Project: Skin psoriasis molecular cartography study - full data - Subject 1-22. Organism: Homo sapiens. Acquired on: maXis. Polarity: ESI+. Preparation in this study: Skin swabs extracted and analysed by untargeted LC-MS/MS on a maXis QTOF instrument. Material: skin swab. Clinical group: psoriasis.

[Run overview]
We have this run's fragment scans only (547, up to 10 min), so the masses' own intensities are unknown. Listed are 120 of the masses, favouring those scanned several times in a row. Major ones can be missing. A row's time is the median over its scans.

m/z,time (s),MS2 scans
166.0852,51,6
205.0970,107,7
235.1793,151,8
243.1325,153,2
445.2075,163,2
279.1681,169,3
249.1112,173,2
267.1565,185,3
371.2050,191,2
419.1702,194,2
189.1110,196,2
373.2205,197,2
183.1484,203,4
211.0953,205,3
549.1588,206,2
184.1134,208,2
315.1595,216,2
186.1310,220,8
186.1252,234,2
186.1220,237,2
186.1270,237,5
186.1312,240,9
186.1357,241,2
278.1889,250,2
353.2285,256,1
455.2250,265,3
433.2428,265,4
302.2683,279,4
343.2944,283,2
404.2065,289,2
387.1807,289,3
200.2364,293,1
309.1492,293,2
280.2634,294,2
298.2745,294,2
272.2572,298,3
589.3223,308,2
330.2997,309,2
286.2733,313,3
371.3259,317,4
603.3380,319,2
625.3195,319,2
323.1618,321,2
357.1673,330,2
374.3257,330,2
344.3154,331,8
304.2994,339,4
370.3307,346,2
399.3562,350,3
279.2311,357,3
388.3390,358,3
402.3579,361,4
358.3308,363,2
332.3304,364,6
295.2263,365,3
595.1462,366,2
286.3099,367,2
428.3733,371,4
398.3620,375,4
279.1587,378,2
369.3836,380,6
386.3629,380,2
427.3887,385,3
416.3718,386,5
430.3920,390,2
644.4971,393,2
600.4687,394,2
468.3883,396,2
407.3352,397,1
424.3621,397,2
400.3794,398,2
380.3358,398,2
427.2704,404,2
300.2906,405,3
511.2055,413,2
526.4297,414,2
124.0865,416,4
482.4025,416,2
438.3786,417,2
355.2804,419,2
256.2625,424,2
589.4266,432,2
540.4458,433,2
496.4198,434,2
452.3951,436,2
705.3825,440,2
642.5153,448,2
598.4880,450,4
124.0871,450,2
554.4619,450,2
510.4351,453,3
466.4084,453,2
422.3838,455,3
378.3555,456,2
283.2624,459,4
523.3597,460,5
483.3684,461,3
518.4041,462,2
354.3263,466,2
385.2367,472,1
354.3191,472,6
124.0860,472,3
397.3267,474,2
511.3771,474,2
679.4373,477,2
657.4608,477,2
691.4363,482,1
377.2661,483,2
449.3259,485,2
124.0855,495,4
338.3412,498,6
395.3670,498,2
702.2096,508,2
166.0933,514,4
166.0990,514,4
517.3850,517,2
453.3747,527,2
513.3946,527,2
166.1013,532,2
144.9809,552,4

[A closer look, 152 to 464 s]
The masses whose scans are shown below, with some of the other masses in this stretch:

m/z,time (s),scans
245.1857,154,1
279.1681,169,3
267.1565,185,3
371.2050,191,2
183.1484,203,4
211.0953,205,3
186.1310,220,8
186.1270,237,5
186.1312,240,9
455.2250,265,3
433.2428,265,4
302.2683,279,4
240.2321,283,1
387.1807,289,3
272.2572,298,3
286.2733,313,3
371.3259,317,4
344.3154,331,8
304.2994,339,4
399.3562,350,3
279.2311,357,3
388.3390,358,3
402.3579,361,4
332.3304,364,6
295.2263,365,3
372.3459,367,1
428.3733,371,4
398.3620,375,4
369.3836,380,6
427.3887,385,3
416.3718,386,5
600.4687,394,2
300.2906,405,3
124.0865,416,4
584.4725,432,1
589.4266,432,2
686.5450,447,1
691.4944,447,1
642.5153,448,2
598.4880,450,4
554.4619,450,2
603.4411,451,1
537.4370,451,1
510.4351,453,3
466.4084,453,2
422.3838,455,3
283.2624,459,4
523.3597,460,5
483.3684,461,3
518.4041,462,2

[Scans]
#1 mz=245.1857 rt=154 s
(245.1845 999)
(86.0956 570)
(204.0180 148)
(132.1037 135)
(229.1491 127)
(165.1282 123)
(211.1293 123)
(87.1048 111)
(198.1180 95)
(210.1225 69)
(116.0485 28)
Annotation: C12H25N2O3+; most likely C12H24N2O3 as [M+H]+. No structure assigned. Class: Carboxylic acids and derivatives.
Peaks:
- 245.1845: precursor
- 165.1282: C11H17O+
- 116.0485: C8H6N+
- 86.0956: C5H12N+
Chance of each structure for C12H24N2O3 [M+H]+:
- 0.12 H-Leu-Ile-OH, CCC(C)C(NC(=O)C(N)CC(C)C)C(=O)O
- 0.06 Leucylleucine, CC(C)CC(N)C(=O)NC(CC(C)C)C(=O)O
- 0.82 something else

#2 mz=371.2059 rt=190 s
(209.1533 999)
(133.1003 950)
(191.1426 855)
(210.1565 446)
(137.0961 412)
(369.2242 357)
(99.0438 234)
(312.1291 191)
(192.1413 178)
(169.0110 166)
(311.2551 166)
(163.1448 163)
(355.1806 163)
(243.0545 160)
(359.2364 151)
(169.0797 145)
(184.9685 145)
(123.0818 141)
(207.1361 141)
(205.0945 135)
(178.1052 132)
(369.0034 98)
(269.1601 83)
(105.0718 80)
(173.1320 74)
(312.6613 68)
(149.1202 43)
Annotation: Ion formula C19H31O7+; adduct and structure open.
Peaks:
- 269.1601: C11H25O7+
- 209.1533: C13H21O2+
- 207.1361: C13H19O2+
- 191.1426: C13H19O+
- 173.1320: C13H17+
- 137.0961: C9H13O+
- 133.1003: C10H13+
- 99.0438: C5H7O2+

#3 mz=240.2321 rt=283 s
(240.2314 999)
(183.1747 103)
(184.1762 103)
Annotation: Ion formula C15H30NO+; adduct and structure open. Possibly formed in the source.
Peaks:
- 240.2314: precursor
- 183.1747: C12H23O+ loss of C3H7N

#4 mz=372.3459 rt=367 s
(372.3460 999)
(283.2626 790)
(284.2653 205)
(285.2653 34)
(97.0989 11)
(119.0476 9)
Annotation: Ion formula C22H46NO3+; adduct and structure open.
Peaks:
- 372.3460: precursor
- 283.2626: C18H35O2+ loss of C4H11NO

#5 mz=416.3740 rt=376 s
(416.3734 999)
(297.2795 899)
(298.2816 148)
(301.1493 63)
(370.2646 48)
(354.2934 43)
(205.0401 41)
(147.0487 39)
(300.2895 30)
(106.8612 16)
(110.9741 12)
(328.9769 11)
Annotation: Ion formula probably C24H50NO4+. This scan alone may not settle the call.
Peaks:
- 416.3734: precursor
- 297.2795: C19H37O2+

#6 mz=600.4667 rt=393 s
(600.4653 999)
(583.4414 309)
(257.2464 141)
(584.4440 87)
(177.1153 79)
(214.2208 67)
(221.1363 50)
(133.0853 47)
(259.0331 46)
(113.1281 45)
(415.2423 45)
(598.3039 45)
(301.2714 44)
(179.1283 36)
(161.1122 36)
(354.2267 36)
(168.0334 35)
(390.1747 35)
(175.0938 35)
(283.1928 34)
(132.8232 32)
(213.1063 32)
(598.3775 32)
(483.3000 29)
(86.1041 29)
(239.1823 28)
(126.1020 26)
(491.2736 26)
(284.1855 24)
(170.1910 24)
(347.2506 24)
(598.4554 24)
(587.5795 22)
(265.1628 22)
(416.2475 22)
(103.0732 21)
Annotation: Ion formula C30H66NO10+; adduct and structure open.
Peaks:
- 600.4653: precursor
- 583.4414: C30H63O10+ loss of NH3
- 301.2714: C18H37O3+
- 284.1855: C15H26NO4+
- 283.1928: C19H25NO+•
- 265.1628: C12H25O6+
- 257.2464: C16H33O2+
- 179.1283: C8H19O4+
- 177.1153: C11H15NO+•
- 170.1910: C11H24N+
- 133.0853: C6H13O3+

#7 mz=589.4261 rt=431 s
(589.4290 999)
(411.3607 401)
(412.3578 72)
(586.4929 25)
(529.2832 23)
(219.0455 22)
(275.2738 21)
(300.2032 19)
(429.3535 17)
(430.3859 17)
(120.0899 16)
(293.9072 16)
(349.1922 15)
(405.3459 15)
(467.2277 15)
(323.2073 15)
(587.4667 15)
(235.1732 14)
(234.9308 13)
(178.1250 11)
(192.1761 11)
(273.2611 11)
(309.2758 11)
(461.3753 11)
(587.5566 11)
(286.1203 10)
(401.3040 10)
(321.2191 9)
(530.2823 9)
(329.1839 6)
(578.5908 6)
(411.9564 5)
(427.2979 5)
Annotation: [M+Na]+ of C30H62O9; a weak lead is CCCCCCCCCCCCCCOCCOCCOCCOCCOCCOCCOCCOCCO or something close to it. This ion alone may not settle the call.
Peaks:
- 589.4290: precursor
- 275.2738: C20H35+

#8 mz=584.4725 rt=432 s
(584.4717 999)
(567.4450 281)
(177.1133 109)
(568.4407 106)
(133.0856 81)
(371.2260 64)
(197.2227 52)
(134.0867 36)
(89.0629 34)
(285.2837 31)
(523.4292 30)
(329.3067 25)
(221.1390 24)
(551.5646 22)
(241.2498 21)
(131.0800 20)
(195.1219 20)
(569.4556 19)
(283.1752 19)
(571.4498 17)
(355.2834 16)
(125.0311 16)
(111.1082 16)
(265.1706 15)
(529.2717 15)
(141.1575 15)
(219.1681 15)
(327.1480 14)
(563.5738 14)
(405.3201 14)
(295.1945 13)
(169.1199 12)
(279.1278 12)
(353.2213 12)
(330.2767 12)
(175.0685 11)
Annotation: Appears at about the same time as scan 7, and together they fit one molecule, C30H62O9, as [M+Na]+ there and [M+NH4]+ here. That would make the ion C30H66NO9+.
Peaks:
- 584.4717: precursor
- 568.4407: C29H62NO9+ loss of CH4
- 567.4450: C30H63O9+ loss of NH3
- 371.2260: C16H35O9+
- 283.1752: C12H27O7+
- 221.1390: C10H21O5+
- 195.1219: C8H19O5+
- 177.1133: C8H17O4+
- 133.0856: C6H13O3+

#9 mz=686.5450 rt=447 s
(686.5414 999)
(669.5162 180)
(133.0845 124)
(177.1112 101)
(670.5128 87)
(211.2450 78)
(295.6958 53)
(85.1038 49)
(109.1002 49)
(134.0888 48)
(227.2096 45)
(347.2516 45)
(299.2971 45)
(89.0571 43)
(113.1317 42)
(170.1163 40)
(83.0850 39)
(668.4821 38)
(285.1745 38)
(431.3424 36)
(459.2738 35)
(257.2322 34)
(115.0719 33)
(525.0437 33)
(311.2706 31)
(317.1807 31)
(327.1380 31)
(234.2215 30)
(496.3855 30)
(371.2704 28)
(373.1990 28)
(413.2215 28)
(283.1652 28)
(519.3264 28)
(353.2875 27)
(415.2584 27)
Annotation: Ion formula probably C35H76NO11+. This scan alone may not settle the call.

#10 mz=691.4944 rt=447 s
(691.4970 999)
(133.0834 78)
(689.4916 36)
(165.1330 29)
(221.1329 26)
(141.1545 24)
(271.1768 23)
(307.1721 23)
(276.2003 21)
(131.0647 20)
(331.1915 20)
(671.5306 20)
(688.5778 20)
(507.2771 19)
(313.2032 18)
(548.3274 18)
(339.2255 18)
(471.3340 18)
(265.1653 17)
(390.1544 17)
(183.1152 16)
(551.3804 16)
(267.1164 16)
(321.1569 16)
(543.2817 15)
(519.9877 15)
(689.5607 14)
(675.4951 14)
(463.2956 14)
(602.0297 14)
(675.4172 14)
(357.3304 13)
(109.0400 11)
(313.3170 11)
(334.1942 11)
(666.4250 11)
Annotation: Ion formula probably C35H72NaO11+. This ion alone may not settle the call.

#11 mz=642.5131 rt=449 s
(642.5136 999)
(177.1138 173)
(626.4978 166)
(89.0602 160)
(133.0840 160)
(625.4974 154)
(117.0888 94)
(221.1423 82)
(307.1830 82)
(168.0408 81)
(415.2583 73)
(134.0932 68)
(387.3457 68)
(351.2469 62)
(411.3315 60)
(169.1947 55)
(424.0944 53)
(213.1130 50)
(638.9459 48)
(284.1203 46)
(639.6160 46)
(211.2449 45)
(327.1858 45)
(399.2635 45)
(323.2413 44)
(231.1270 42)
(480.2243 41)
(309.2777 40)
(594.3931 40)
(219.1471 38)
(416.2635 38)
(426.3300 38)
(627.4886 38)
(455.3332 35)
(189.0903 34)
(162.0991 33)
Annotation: Ion formula probably C33H72NO10+. This scan alone may not settle the call.

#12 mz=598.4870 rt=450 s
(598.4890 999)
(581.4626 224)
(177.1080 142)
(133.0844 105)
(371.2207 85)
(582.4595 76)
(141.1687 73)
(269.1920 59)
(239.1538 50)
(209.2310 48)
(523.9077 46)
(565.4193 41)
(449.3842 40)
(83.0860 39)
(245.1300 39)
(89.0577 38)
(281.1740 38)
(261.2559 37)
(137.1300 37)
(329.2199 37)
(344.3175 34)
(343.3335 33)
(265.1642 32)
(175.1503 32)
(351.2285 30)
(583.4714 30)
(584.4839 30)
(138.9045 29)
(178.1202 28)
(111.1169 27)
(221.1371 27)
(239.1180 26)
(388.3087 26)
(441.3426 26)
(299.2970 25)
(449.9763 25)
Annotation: Ion formula probably C31H68NO9+.

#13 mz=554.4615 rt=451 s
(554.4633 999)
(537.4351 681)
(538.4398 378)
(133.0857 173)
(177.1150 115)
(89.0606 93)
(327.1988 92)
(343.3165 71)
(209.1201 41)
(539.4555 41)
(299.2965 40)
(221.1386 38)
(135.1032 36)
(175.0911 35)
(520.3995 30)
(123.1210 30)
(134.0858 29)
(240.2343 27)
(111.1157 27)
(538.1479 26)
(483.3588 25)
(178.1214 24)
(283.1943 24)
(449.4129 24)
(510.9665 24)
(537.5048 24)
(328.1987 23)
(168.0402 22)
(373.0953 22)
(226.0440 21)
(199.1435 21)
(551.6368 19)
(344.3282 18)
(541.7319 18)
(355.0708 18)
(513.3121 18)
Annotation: [M+NH4]+ of C29H60O8; a weak lead is CCCCCCCCCCCCCCCOCCOCCOCCOCCOCCOCCOCCO or something close to it. Class: Organooxygen compounds.
Peaks:
- 554.4633: precursor
- 537.4351: C29H61O8+ loss of NH3
- 327.1988: C14H31O8+

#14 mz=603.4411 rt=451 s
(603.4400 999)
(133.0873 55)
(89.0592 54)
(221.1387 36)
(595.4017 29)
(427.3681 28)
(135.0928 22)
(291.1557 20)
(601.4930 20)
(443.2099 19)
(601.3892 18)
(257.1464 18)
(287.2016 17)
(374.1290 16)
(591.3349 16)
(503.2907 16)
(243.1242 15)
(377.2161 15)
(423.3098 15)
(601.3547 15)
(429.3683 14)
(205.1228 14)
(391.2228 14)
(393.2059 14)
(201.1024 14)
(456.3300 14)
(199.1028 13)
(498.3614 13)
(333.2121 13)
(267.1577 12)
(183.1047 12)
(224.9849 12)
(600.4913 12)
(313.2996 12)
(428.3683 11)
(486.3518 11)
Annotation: Ion formula probably C31H64NaO9+. This ion alone may not settle the call.

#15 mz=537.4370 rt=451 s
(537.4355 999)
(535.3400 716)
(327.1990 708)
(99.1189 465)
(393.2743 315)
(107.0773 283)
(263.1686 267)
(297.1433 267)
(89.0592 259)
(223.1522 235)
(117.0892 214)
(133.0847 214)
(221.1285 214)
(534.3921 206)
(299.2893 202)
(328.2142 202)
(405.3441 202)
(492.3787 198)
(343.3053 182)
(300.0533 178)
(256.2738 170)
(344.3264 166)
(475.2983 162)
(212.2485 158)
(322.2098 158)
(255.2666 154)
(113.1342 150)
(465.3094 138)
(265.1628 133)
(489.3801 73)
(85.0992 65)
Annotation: Elutes with scan 13, and together they fit one molecule, C29H60O8, as [M+NH4]+ there and [M+H]+ here. So this ion is probably C29H61O8+.

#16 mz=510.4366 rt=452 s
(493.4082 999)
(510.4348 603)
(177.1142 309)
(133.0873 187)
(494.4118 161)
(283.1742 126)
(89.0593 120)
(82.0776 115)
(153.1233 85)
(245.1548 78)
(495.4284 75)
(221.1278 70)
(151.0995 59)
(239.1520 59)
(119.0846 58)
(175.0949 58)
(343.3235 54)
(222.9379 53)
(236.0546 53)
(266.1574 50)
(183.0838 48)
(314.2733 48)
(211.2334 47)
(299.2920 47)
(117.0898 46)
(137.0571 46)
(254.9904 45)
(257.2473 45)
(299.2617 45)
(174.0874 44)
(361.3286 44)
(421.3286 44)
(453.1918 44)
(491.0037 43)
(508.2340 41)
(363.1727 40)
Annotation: Ion formula C27H60NO7+; adduct and structure open. This ion alone may not settle the call.
Peaks:
- 510.4348: precursor
- 493.4082: C27H57O7+ loss of NH3
- 361.3286: C21H45O4+
- 283.1742: C12H27O7+
- 257.2473: C16H33O2+
- 119.0846: C9H11+
- 117.0898: C6H13O2+

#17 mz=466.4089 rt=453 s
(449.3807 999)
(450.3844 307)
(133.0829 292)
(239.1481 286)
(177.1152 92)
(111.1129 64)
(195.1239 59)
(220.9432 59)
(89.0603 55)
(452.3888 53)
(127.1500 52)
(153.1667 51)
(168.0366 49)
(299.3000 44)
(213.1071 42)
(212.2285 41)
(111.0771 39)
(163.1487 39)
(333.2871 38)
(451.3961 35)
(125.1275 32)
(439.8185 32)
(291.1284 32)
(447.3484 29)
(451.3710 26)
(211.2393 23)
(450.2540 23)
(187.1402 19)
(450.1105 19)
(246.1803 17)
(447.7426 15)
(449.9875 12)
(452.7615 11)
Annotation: Ion formula probably C25H56NO6+. This ion alone may not settle the call.
Peaks:
- 449.3807: C25H53O6+ loss of NH3
- 239.1481: C10H23O6+
- 195.1239: C8H19O5+

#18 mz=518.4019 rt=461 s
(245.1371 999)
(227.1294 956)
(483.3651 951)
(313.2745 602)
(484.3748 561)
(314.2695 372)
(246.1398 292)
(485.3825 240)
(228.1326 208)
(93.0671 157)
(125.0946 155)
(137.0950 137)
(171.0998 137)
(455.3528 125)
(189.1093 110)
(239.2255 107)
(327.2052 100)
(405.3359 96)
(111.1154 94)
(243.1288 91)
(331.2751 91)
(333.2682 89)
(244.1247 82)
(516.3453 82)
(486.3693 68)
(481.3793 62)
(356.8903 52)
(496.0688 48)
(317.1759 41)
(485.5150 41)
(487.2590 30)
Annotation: Ion formula C28H56NO7+; adduct and structure open. Class: Glycerolipids.
Peaks:
- 483.3651: C28H51O6+ loss of H2O + NH3
- 405.3359: C26H45O3+
- 314.2695: C18H36NO3+
- 313.2745: C19H37O3+
- 245.1371: C12H21O5+
- 227.1294: C15H17NO+•
- 137.0950: C9H13O+

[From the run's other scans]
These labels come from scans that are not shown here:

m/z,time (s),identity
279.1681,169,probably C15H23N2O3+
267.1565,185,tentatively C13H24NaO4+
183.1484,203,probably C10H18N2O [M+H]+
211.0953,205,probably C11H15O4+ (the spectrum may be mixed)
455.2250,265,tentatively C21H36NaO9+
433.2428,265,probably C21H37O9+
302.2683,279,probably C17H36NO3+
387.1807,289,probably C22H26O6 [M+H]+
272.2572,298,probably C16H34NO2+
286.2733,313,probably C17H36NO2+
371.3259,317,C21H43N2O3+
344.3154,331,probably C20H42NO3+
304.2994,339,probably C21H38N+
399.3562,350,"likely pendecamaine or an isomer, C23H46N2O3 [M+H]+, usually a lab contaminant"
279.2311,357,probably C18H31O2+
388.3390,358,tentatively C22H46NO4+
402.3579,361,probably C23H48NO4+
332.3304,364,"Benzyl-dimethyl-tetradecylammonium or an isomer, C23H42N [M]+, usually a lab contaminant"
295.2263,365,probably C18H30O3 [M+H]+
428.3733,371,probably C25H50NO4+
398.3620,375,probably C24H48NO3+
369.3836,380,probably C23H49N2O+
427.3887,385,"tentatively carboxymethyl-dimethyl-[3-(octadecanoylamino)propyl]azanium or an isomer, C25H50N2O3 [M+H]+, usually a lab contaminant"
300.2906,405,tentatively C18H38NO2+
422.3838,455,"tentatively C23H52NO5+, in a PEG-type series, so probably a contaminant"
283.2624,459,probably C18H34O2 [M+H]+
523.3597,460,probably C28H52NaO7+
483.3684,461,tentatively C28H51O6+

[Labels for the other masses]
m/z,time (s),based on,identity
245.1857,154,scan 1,probably C12H24N2O3 [M+H]+
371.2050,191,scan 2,C19H31O7+
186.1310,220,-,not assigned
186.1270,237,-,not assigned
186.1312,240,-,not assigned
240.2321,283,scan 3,probably C15H30NO+
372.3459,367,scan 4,C22H46NO3+
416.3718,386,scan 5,tentatively C24H50NO4+
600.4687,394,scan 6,"C30H66NO10+, in a PEG-type series, so probably a contaminant"
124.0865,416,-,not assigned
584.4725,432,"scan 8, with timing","probably [M+NH4]+ of the molecule that gives 589.4266 (tentatively CCCCCCCCCCCCCCOCCOCCOCCOCCOCCOCCOCCOCCO or an isomer), usually a lab contaminant"
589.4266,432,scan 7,"tentatively CCCCCCCCCCCCCCOCCOCCOCCOCCOCCOCCOCCOCCO or an isomer, C30H62O9 [M+Na]+, usually a lab contaminant"
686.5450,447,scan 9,"tentatively C35H76NO11+, in a PEG-type series, so probably a contaminant"
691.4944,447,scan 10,tentatively C35H72NaO11+
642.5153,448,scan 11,"tentatively C33H72NO10+, in a PEG-type series, so probably a contaminant"
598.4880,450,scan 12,"tentatively C31H68NO9+, in a PEG-type series, so probably a contaminant"
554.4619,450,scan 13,"tentatively CCCCCCCCCCCCCCCOCCOCCOCCOCCOCCOCCOCCO or an isomer, C29H60O8 [M+NH4]+, usually a lab contaminant"
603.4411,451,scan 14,tentatively C31H64NaO9+
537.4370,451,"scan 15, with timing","probably [M+H]+ of the molecule that gives 554.4619 (tentatively CCCCCCCCCCCCCCCOCCOCCOCCOCCOCCOCCOCCO or an isomer), usually a lab contaminant"
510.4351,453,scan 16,"probably C27H60NO7+, in a PEG-type series, so probably a contaminant"
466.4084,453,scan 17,"tentatively C25H56NO6+, in a PEG-type series, so probably a contaminant"
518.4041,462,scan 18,C28H56NO7+

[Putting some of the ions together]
- At 432 s, 2 masses probably come from one molecule, tentatively CCCCCCCCCCCCCCOCCOCCOCCOCCOCCOCCOCCOCCO or an isomer (C30H62O9), usually a lab contaminant: 589.4266 [M+Na]+ and 584.4725 [M+NH4]+.
- At 450 s, 2 masses probably come from one molecule, tentatively CCCCCCCCCCCCCCCOCCOCCOCCOCCOCCOCCOCCO or an isomer (C29H60O8), usually a lab contaminant: 554.4619 [M+NH4]+ and 537.4370 [M+H]+.